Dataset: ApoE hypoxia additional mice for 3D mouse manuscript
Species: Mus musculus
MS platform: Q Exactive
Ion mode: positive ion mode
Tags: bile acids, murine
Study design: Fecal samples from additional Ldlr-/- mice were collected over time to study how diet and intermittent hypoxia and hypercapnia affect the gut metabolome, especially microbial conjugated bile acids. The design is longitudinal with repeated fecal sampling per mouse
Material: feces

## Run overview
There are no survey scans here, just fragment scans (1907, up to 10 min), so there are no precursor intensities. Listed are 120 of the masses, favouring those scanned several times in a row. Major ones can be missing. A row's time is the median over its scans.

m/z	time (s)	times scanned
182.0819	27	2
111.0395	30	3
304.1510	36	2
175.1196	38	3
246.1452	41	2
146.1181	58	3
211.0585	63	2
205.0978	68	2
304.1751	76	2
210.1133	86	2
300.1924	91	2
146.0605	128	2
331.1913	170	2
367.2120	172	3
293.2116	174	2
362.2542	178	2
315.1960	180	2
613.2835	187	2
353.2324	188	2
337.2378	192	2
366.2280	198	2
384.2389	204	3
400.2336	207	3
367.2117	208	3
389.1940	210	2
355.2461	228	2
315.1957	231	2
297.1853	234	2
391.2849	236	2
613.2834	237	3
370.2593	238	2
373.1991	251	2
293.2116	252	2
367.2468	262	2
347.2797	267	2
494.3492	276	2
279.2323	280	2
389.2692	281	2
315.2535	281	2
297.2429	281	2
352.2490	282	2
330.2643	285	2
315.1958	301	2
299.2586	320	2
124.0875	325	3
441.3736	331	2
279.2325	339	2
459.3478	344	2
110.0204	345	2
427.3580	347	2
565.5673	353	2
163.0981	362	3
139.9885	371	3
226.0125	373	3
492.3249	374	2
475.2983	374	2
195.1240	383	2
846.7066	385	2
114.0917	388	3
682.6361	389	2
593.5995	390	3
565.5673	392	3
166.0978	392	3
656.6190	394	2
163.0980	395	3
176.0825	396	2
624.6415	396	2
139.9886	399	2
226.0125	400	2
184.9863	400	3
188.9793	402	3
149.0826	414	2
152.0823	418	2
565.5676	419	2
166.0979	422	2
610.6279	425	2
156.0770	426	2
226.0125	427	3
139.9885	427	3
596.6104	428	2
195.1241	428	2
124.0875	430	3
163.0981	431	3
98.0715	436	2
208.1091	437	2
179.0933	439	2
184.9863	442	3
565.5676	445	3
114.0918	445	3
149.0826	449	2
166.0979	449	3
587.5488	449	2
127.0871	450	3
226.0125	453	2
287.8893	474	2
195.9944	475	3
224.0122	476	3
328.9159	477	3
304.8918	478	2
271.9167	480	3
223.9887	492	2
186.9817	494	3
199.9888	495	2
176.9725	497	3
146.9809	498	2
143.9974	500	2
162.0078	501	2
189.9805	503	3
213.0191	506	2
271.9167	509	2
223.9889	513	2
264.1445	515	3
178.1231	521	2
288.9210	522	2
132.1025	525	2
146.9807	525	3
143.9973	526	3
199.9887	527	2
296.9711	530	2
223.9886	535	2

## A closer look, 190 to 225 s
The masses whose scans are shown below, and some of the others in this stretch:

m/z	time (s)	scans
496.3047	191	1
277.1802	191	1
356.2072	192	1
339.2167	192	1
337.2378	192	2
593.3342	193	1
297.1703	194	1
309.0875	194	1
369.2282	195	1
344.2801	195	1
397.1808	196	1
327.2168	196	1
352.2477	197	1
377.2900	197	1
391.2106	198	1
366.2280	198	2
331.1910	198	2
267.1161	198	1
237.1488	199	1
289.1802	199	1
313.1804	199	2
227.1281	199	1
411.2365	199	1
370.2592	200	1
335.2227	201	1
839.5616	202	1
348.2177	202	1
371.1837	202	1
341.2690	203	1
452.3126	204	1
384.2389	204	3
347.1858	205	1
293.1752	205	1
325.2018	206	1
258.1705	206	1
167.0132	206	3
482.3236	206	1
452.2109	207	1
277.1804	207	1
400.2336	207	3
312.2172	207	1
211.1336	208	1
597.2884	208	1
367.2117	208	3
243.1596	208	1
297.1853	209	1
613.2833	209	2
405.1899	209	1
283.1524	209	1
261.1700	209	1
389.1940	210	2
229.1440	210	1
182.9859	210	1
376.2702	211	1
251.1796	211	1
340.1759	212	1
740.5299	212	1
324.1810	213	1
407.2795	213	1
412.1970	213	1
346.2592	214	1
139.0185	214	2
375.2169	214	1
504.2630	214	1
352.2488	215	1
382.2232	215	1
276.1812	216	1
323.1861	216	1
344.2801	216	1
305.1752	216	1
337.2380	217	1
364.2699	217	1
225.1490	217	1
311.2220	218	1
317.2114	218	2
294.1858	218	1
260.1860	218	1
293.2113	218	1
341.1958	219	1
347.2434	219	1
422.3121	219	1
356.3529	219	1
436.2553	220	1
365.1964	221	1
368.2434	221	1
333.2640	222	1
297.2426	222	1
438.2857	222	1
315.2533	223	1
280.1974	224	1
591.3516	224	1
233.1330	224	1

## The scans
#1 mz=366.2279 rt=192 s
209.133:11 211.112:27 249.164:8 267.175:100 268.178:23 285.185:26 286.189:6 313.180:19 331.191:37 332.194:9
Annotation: C20H32NO5+; most likely C20H28O5 as [M+NH4]+. No structure assigned. Confidence 0.95.
Peaks:
  249.164 C19H21+
  267.175 C19H23O+
  285.185 C19H25O2+
  313.180 C20H25O3+
  331.191 C20H27O4+

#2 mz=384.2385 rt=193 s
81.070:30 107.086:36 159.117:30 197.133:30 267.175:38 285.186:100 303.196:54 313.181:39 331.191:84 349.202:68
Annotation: C20H34NO6+; most likely C20H30O6 as [M+NH4]+. No structure assigned. Confidence 0.96.
Peaks:
  81.070 C6H9+
  107.086 C8H11+
  159.117 C12H15+
  197.133 C15H17+
  267.175 C19H23O+
  285.186 C19H25O2+
  303.196 C19H27O3+
  313.181 C20H25O3+
  331.191 C20H27O4+
  349.202 C20H29O5+

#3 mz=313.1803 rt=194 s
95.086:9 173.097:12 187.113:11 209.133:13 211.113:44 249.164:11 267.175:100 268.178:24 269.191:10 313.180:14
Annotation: Comes out with scan 1, and the two masses fit one molecule, C20H28O5, as [M+NH4]+ there and [M+H-2H2O]+ here. So this ion is probably C20H25O3+.
Peaks:
  95.086 C7H11+
  173.097 C12H13O+
  187.113 C13H15O+
  209.133 C16H17+
  211.113 C15H15O+
  249.164 C19H21+
  267.175 C19H23O+
  269.191 C19H25O+
  313.180 precursor

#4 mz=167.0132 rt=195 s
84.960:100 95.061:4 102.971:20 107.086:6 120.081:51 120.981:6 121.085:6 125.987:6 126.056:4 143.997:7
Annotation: Likely calcium adduct ion: CaC5H7N2O2+. A better scan would help confirm this. Confidence 0.84.

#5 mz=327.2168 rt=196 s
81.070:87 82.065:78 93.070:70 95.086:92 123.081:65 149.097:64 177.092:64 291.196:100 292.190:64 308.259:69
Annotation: Tentative composition C18H31O5+. Confidence 0.89.
Peaks:
  81.070 C6H9+
  93.070 C7H9+
  95.086 C7H11+
  123.081 C8H11O+
  149.097 C10H13O+
  177.092 C11H13O2+
  291.196 C18H27O3+

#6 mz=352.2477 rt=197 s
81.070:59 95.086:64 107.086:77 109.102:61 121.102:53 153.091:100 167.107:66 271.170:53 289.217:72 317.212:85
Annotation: C20H34NO4+; most likely C20H30O4 as [M+NH4]+. No structure assigned. A better scan would help confirm this. Confidence 0.70.
Peaks:
  81.070 C6H9+
  95.086 C7H11+
  107.086 C8H11+
  109.102 C8H13+
  153.091 C9H13O2+
  167.107 C10H15O2+
  271.170 C18H23O2+
  289.217 C19H29O2+
  317.212 C20H29O3+
Chance of each structure for C20H30O4 [M+NH4]+:
  10% 9,13-Epidioxy-8(14)-abieten-18-oic acid, CC(C)C12C=C3CCC4C(C)(C(=O)O)CCCC4(C)C3(CC1)OO2
  90% not listed

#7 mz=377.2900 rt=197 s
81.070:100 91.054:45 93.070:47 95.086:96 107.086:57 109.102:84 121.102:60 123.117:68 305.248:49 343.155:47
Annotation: C20H41O6+; most likely C20H40O6 as [M+H]+. No structure assigned. Confidence 0.88.
Peaks:
  81.070 C6H9+
  91.054 C7H7+
  93.070 C7H9+
  95.086 C7H11+
  107.086 C8H11+
  109.102 C8H13+
  123.117 C9H15+
  305.248 C20H33O2+

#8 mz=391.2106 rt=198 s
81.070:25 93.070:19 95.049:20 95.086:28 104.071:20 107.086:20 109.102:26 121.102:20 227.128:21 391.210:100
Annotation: C20H32NaO6+; most likely C20H32O6 as [M+Na]+. No structure assigned. Confidence 0.70.
Peaks:
  81.070 C6H9+
  93.070 C7H9+
  95.049 C6H7O+
  95.086 C7H11+
  107.086 C8H11+
  109.102 C8H13+
  227.128 C12H19O4+
  391.210 precursor

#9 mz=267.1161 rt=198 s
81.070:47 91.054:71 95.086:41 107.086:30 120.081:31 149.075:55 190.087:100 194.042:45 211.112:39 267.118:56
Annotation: Likely 3-[(2-phenylacetyl)amino]-N-(2-sulfanylethyl)propanamide, O=C(CCNC(=O)Cc1ccccc1)NCCS (C13H18N2O2S, [M+H]+). Confidence 0.72.
Peaks:
  81.070 C6H9+
  91.054 C7H7+ benzyl/tropylium
  95.086 C7H11+
  107.086 C8H11+
  120.081 C8H10N+
  149.075 C5H13N2OS+ from *NCCC(=O)NCCS
  190.087 C11H12NO2+ from *C(=O)CCNC(=O)Cc1ccccc1
  267.118 precursor
Chance of each structure for C13H18N2O2S [M+H]+:
  72% 3-[(2-phenylacetyl)amino]-N-(2-sulfanylethyl)propanamide, O=C(CCNC(=O)Cc1ccccc1)NCCS
  28% not listed

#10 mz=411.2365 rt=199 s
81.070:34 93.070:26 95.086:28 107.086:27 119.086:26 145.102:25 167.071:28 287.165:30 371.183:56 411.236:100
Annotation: By mass alone: 145.102 C11H13+, 119.086 C9H11+, 107.086 C8H11+, 95.086 C7H11+, 93.070 C7H9+, 81.070 C6H9+. No confident formula. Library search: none.

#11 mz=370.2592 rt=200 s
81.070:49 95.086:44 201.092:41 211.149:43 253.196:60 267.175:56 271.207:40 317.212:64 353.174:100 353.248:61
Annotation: Tentative composition C20H36NO5+. Confidence 0.55.
Peaks:
  81.070 C6H9+
  95.086 C7H11+
  201.092 C13H13O2+
  253.196 C19H25+
  267.175 C19H23O+
  271.207 C19H27O+
  317.212 C20H29O3+

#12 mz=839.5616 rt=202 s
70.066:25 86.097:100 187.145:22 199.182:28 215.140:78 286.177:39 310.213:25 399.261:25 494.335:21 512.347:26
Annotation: Tentative composition C41H75N8O10+. Confidence 0.52.
Peaks:
  70.066 C4H8N+
  86.097 C5H12N+
  187.145 C9H19N2O2+
  199.182 C11H23N2O+
  215.140 C10H19N2O3+
  286.177 C13H24N3O4+
  310.213 C16H28N3O3+
  512.347 C25H46N5O6+

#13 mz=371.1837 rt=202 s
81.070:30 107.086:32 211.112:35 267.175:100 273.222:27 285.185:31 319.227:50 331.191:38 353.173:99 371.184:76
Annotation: Comes out with scan 1, and the two masses fit one molecule, C20H28O5, as [M+NH4]+ there and [M+Na]+ here. From this scan alone: Mass differences fit H2O to 353.173. By mass alone: 107.086 C8H11+, 81.070 C6H9+. No confident formula. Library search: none.

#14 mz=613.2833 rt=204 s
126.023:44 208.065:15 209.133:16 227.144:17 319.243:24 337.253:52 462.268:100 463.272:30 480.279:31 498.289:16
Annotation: Composition C26H49N2O10S2+; not identified further.

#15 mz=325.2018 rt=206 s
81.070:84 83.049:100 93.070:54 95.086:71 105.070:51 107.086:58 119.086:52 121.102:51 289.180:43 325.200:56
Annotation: Mass differences fit 2 H2O to 289.180. By mass alone: 119.086 C9H11+, 107.086 C8H11+, 105.070 C8H9+, 95.086 C7H11+, 93.070 C7H9+, 83.049 C5H7O+, 81.070 C6H9+. No confident formula. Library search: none.

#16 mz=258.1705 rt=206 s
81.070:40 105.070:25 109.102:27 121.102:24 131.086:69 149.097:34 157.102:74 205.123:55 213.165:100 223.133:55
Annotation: C13H24NO4+; most likely C13H20O4 as [M+NH4]+. No structure assigned. Confidence 0.96.
Peaks:
  81.070 C6H9+
  105.070 C8H9+
  109.102 C8H13+
  131.086 C10H11+
  149.097 C10H13O+
  157.102 C12H13+
  205.123 C13H17O2+
  223.133 C13H19O3+

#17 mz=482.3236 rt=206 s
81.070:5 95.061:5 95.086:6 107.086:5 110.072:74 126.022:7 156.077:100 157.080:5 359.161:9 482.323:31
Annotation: By mass alone: 156.077 C6H10N3O2+, 110.072 C5H8N3+, 107.086 C8H11+, 95.086 C7H11+, 81.070 C6H9+. Possible markers: 110.072 (histidine immonium). Ranked ion formulas (unconfirmed): C25H44N3O6+ 0.37. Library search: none.

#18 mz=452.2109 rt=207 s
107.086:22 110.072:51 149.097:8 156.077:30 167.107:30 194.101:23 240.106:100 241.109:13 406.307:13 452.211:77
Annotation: By mass alone: 156.077 C6H10N3O2+, 149.097 C10H13O+, 110.072 C5H8N3+, 107.086 C8H11+. Possible markers: 110.072 (histidine immonium). No confident formula. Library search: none.

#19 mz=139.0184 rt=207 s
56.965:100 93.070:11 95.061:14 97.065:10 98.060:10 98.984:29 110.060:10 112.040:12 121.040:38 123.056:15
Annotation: No confident formula. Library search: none.

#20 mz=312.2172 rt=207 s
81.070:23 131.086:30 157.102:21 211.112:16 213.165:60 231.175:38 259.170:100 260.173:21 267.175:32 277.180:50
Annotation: C17H30NO4+; most likely C17H26O4 as [M+NH4]+. No structure assigned. Confidence 0.82.
Peaks:
  81.070 C6H9+
  131.086 C10H11+
  157.102 C12H13+
  213.165 C16H21+
  231.175 C16H23O+
  259.170 C17H23O2+
  277.180 C17H25O3+

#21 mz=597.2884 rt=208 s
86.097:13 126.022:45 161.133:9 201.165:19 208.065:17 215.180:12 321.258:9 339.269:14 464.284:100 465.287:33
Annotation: Composition C26H49N2O9S2+; not identified further.

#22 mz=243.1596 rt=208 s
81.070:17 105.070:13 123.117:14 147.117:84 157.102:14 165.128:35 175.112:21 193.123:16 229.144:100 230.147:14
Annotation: Tentatively the lipid FA 12:2;O2 methyl ester (C13H22O4, [M+H]+). Confidence 0.54.
Peaks:
  81.070 C6H9+
  105.070 C8H9+
  123.117 C9H15+
  147.117 C11H15+
  157.102 C12H13+
  165.128 C11H17O+
  175.112 C12H15O+
  193.123 C12H17O2+
  229.144 C12H21O4+

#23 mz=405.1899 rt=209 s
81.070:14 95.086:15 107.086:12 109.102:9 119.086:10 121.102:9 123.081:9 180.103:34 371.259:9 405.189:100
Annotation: By mass alone: 123.081 C8H11O+, 119.086 C9H11+, 109.102 C8H13+, 107.086 C8H11+, 95.086 C7H11+, 81.070 C6H9+. No confident formula. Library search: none.

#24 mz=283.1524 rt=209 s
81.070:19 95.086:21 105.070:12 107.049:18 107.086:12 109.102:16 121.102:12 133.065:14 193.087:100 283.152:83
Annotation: C13H24NaO5+; most likely C13H24O5 as [M+Na]+. No structure assigned. Another ion of the same compound would help confirm this. Confidence 0.92.
Peaks:
  81.070 C6H9+
  95.086 C7H11+
  105.070 C8H9+
  107.049 C7H7O+
  107.086 C8H11+
  109.102 C8H13+
  133.065 C9H9O+
  283.152 precursor

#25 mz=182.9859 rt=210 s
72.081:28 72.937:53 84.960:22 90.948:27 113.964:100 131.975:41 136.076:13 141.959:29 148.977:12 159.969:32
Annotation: Reads as inorganic or metal-containing ion. Confidence 0.80.

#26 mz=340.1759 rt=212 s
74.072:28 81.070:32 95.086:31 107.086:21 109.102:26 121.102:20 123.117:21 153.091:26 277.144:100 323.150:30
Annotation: C17H26NO6+; most likely C17H22O6 as [M+NH4]+. No structure assigned. Confidence 0.99.
Peaks:
  81.070 C6H9+
  95.086 C7H11+
  107.086 C8H11+
  109.102 C8H13+
  123.117 C9H15+
  153.091 C9H13O2+
  277.144 C16H21O4+
  323.150 C17H23O6+

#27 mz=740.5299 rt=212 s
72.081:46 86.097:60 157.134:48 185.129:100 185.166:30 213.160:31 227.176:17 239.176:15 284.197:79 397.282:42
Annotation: C37H70N7O8+; most likely C37H69N7O8 as [M+H]+. No structure assigned. Confidence 0.99.
Peaks:
  72.081 C4H10N+
  86.097 C5H12N+
  157.134 C8H17N2O+
  185.129 C9H17N2O2+
  185.166 C10H21N2O+
  213.160 C11H21N2O2+
  227.176 C12H23N2O2+
  239.176 C13H23N2O2+
  284.197 C14H26N3O3+

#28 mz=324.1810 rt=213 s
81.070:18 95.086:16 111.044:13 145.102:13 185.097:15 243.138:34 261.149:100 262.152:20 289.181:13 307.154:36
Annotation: C17H26NO5+; most likely C17H22O5 as [M+NH4]+. No structure assigned. Confidence 0.93.
Peaks:
  81.070 C6H9+
  95.086 C7H11+
  111.044 C6H7O2+
  145.102 C11H13+
  243.138 C16H19O2+
  261.149 C16H21O3+
  307.154 C17H23O5+
Chance of each structure for C17H22O5 [M+NH4]+:
  40% Tenulin, CC1CC2OC(=O)C3(C)C2C(OC3(C)O)C2(C)C(=O)C=CC12
  60% not listed

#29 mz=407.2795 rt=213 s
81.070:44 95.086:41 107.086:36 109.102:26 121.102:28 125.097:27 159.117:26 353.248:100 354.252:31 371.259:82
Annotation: Mass differences fit 2 H2O to 371.259, 3 H2O to 353.248. By mass alone: 159.117 C12H15+, 125.097 C8H13O+, 109.102 C8H13+, 107.086 C8H11+, 95.086 C7H11+, 81.070 C6H9+. No confident formula. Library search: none.

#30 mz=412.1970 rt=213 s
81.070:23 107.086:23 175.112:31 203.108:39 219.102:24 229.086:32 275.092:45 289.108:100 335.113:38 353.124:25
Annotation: Mass differences fit C3H9N to 353.124. By mass alone: 107.086 C8H11+, 81.070 C6H9+. No confident formula. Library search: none.

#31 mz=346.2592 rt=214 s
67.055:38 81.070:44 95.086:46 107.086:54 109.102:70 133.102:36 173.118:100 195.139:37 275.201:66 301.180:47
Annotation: C18H36NO5+; most likely C18H32O5 as [M+NH4]+. No structure assigned. Confidence 0.97. Likely class: Fatty Acyls.
Peaks:
  67.055 C5H7+
  81.070 C6H9+
  95.086 C7H11+
  107.086 C8H11+
  109.102 C8H13+
  133.102 C10H13+
  173.118 C9H17O3+
  275.201 C18H27O2+

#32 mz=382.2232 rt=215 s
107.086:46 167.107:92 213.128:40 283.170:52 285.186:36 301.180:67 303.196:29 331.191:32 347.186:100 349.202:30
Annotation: C20H32NO6+; most likely C20H28O6 as [M+NH4]+. No structure assigned. Confidence 0.96.
Peaks:
  107.086 C8H11+
  167.107 C10H15O2+
  283.170 C19H23O2+
  285.186 C19H25O2+
  301.180 C19H25O3+
  303.196 C19H27O3+
  347.186 C20H27O5+

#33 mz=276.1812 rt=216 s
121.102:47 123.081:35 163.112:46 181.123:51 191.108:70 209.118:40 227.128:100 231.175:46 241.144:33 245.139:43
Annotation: C13H26NO5+; most likely C13H22O5 as [M+NH4]+. No structure assigned. Confidence 0.93.
Peaks:
  123.081 C8H11O+
  163.112 C11H15O+
  181.123 C11H17O2+
  191.108 C12H15O2+
  209.118 C12H17O3+
  227.128 C12H19O4+
  241.144 C13H21O4+
  245.139 C12H21O5+

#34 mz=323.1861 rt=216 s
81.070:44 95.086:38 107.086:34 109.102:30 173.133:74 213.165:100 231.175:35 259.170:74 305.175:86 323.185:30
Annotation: Composition C18H27O5+; not identified further. Confidence 0.98.
Peaks:
  81.070 C6H9+
  95.086 C7H11+
  107.086 C8H11+
  109.102 C8H13+
  173.133 C13H17+
  213.165 C16H21+
  231.175 C16H23O+
  259.170 C17H23O2+
  305.175 C18H25O4+
  323.185 precursor

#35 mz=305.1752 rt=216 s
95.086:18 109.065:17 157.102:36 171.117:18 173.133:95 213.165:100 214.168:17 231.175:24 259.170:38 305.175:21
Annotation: Composition C18H25O4+; not identified further. Confidence 1.00.
Peaks:
  95.086 C7H11+
  109.065 C7H9O+
  157.102 C12H13+
  171.117 C13H15+
  173.133 C13H17+
  213.165 C16H21+
  231.175 C16H23O+
  259.170 C17H23O2+
  305.175 precursor

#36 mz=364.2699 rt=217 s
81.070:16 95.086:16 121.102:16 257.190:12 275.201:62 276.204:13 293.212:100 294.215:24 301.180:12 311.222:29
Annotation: C18H38NO6+; most likely C18H34O6 as [M+NH4]+. No structure assigned. Confidence 0.95. Likely class: Fatty Acyls.
Peaks:
  81.070 C6H9+
  95.086 C7H11+
  275.201 C18H27O2+
  293.212 C18H29O3+
  311.222 C18H31O4+
Chance of each structure for C18H34O6 [M+NH4]+:
  46% Phloionic acid, O=C(O)CCCCCCCC(O)C(O)CCCCCCCC(=O)O
  54% not listed

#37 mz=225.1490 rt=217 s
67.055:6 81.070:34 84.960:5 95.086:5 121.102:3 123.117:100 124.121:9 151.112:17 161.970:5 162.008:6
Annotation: Composition C13H21O3+; not identified further. Confidence 0.99.
Peaks:
  67.055 C5H7+
  81.070 C6H9+
  95.086 C7H11+
  123.117 C9H15+
  151.112 C10H15O+

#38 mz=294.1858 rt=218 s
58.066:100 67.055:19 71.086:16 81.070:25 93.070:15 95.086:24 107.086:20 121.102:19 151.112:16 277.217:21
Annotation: Tentative composition C20H24NO+. Another ion of the same compound would help confirm this. Confidence 0.77.
Peaks:
  58.066 C3H8N+
  67.055 C5H7+
  71.086 C5H11+
  81.070 C6H9+
  93.070 C7H9+
  95.086 C7H11+
  107.086 C8H11+
  151.112 C10H15O+

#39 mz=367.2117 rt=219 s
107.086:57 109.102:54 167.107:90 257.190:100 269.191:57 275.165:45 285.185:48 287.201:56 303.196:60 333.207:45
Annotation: This mass peaks at the same time as that of scan 2, and the two masses fit one molecule, C20H30O6, as [M+NH4]+ there and [M+H]+ here. The ion is then C20H31O6+.
Peaks:
  107.086 C8H11+
  109.102 C8H13+
  167.107 C10H15O2+
  257.190 C18H25O+
  269.191 C19H25O+
  275.165 C17H23O3+
  285.185 C19H25O2+
  287.201 C19H27O2+
  303.196 C19H27O3+

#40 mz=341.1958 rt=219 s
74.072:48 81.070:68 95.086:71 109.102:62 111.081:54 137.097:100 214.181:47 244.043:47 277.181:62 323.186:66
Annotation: Tentative composition C18H29O6+. Confidence 0.89.
Peaks:
  81.070 C6H9+
  95.086 C7H11+
  109.102 C8H13+
  111.081 C7H11O+
  137.097 C9H13O+
  277.181 C17H25O3+
  323.186 C18H27O5+

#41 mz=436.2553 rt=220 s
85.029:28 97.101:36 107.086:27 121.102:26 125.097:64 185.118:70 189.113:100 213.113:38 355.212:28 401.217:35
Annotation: C20H38NO9+; most likely C20H34O9 as [M+NH4]+. No structure assigned. Confidence 0.93.
Peaks:
  85.029 C4H5O2+
  97.101 C7H13+
  107.086 C8H11+
  125.097 C8H13O+
  185.118 C10H17O3+
  189.113 C9H17O4+
  213.113 C11H17O4+
  355.212 C19H31O6+
  401.217 C20H33O8+

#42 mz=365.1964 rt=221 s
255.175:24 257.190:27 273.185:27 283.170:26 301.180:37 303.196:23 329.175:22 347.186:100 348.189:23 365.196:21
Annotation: Composition C20H29O6+; not identified further. Confidence 1.00.
Peaks:
  255.175 C18H23O+
  257.190 C18H25O+
  273.185 C18H25O2+
  283.170 C19H23O2+
  301.180 C19H25O3+
  303.196 C19H27O3+
  329.175 C20H25O4+
  347.186 C20H27O5+
  365.196 precursor

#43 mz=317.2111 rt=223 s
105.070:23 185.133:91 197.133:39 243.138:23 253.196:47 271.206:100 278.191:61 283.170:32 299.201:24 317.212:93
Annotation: C20H29O3+; most likely C20H28O3 as [M+H]+. No structure assigned. Confidence 0.98.
Peaks:
  105.070 C8H9+
  185.133 C14H17+
  197.133 C15H17+
  243.138 C16H19O2+
  253.196 C19H25+
  271.206 C19H27O+
  283.170 C19H23O2+
  299.201 C20H27O2+
  317.212 precursor
Chance of each structure:
  48% CC(C)(O)c1ccc2c(c1)CCC1C(C)(C(=O)O)CCCC21C as [M+H]+
  10% CC(C)c1ccc2c(c1)C(O)CC1C(C)(C(=O)O)CCCC21C as [M+H]+
  10% CC1(C(=O)O)CCCC2(C)C1CCC13CC(CCC21)C1(CO)OC31 as [M+H-H2O]+
  9% 12-hydroxy-kaura-9(11),16-dien-18-oic acid, C=C1CC23CCC4C(C)(C(=O)O)CCCC4(C)C2=CC(O)C1C3 as [M+H]+
  3% C=C1C(=O)C23CCC4C(C)(C(=O)O)CCCC4(C)C2CCC1C3 as [M+H]+
  20% not listed

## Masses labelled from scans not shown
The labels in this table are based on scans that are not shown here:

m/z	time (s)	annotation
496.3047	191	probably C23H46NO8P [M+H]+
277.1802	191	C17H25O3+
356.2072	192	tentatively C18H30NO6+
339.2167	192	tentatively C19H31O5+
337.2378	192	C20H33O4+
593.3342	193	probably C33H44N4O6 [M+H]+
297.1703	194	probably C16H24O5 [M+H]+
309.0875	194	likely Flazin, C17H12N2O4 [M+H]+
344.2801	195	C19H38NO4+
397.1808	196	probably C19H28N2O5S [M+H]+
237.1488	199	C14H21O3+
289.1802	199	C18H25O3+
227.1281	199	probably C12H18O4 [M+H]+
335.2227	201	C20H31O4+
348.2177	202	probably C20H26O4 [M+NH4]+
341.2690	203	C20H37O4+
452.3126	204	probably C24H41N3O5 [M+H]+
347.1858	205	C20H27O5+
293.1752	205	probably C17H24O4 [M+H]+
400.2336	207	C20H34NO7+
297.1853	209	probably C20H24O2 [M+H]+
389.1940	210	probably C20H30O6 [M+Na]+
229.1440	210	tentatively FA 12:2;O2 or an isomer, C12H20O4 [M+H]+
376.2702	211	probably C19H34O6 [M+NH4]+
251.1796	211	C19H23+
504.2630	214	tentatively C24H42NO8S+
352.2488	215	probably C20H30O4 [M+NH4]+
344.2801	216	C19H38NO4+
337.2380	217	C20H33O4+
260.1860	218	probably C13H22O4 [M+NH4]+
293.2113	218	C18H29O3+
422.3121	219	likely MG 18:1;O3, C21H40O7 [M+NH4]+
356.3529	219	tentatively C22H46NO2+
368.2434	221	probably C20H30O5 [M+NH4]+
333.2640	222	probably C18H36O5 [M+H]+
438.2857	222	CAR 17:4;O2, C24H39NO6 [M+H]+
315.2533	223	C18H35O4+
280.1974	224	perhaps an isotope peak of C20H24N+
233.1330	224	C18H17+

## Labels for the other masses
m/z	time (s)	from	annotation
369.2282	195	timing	probably [M+H]+ of the molecule that gives 391.2106 (C20H32O6)
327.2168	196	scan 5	tentatively C18H31O5+
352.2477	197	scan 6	probably C20H30O4 [M+NH4]+
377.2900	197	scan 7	probably C20H40O6 [M+H]+
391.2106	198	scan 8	probably C20H32O6 [M+Na]+
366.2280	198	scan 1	probably C20H28O5 [M+NH4]+
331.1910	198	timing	probably [M+H-H2O]+ of the molecule that gives 366.2280 (C20H28O5)
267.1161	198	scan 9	likely 3-[(2-phenylacetyl)amino]-N-(2-sulfanylethyl)propanamide, C13H18N2O2S [M+H]+
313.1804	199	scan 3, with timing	probably [M+H-2H2O]+ of the molecule that gives 366.2280 (C20H28O5)
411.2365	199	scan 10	no label
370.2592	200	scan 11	tentatively C20H36NO5+
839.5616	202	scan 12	tentatively C41H75N8O10+
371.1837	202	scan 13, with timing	probably [M+Na]+ of the molecule that gives 366.2280 (C20H28O5)
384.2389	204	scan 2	probably C20H30O6 [M+NH4]+
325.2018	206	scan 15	no label
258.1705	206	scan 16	probably C13H20O4 [M+NH4]+
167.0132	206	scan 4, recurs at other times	probably a calcium adduct ion (perhaps background, or a peak's tail)
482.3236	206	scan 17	no label
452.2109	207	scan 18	no label
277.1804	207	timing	probably [M+H-H2O]+ of the molecule that gives 312.2172 (C17H26O4)
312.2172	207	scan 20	probably C17H26O4 [M+NH4]+
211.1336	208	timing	probably [M+H-H2O]+ of the molecule that gives 229.1440 (tentatively FA 12:2;O2 or an isomer)
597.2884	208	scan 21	probably C26H49N2O9S2+
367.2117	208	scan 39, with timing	probably [M+H]+ of the molecule that gives 384.2389 (C20H30O6)
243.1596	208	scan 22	tentatively FA 12:2;O2 methyl ester, C13H22O4 [M+H]+
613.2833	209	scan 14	probably C26H49N2O10S2+
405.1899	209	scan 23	no label
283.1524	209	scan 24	probably C13H24O5 [M+Na]+
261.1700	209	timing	probably [M+H]+ of the molecule that gives 283.1524 (C13H24O5)
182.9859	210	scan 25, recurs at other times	probably an inorganic or metal-containing ion (perhaps background, or a peak's tail)
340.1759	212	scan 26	probably C17H22O6 [M+NH4]+
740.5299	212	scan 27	probably C37H69N7O8 [M+H]+
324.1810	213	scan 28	probably C17H22O5 [M+NH4]+
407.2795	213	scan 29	no label
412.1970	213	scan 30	no label
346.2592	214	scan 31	probably C18H32O5 [M+NH4]+
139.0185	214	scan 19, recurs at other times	no label (perhaps background, or a peak's tail)
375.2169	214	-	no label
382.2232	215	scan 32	probably C20H28O6 [M+NH4]+
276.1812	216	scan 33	probably C13H22O5 [M+NH4]+
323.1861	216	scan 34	C18H27O5+
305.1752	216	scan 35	C18H25O4+
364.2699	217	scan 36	probably C18H34O6 [M+NH4]+
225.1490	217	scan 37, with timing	probably [M+H-H2O]+ of the molecule that gives 260.1860 (C13H22O4)
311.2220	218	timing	probably [M+H-2H2O]+ of the molecule that gives 364.2699 (C18H34O6)
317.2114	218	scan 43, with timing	probably [M+H-H2O]+ of the molecule that gives 352.2488 (C20H30O4)
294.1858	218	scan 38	tentatively C20H24NO+
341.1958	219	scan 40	tentatively C18H29O6+
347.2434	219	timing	probably [M+H]+ of the molecule that gives 364.2699 (C18H34O6)
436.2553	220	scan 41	probably C20H34O9 [M+NH4]+
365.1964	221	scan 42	C20H29O6+
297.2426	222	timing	probably [M+H-2H2O]+ of the molecule that gives 333.2640 (C18H36O5)
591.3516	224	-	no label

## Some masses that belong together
- At 198 s, 2 masses probably come from one molecule, C20H32O6: 391.2106 [M+Na]+ and 369.2282 [M+H]+.
- At 198 s, 4 masses probably come from one molecule, C20H28O5: 366.2280 [M+NH4]+, 371.1837 [M+Na]+, 331.1910 [M+H-H2O]+ and 313.1804 [M+H-2H2O]+.
- At 204 s, 2 masses probably come from one molecule, C20H30O6: 384.2389 [M+NH4]+ and 367.2117 [M+H]+.
- At 207 s, 2 masses probably come from one molecule, C17H26O4: 312.2172 [M+NH4]+ and 277.1804 [M+H-H2O]+.
- At 209 s, 2 masses probably come from one molecule, C13H24O5: 283.1524 [M+Na]+ and 261.1700 [M+H]+.
- At 210 s, 2 masses probably come from one molecule, tentatively FA 12:2;O2 or an isomer (C12H20O4): 229.1440 [M+H]+ and 211.1336 [M+H-H2O]+.
- At 215 s, 2 masses probably come from one molecule, C20H30O4: 352.2488 [M+NH4]+ and 317.2114 [M+H-H2O]+.
- At 217 s, 3 masses probably come from one molecule, C18H34O6: 364.2699 [M+NH4]+, 347.2434 [M+H]+ and 311.2220 [M+H-2H2O]+.
- At 218 s, 2 masses probably come from one molecule, C13H22O4: 260.1860 [M+NH4]+ and 225.1490 [M+H-H2O]+.
- At 222 s, 2 masses probably come from one molecule, C18H36O5: 333.2640 [M+H]+ and 297.2426 [M+H-2H2O]+.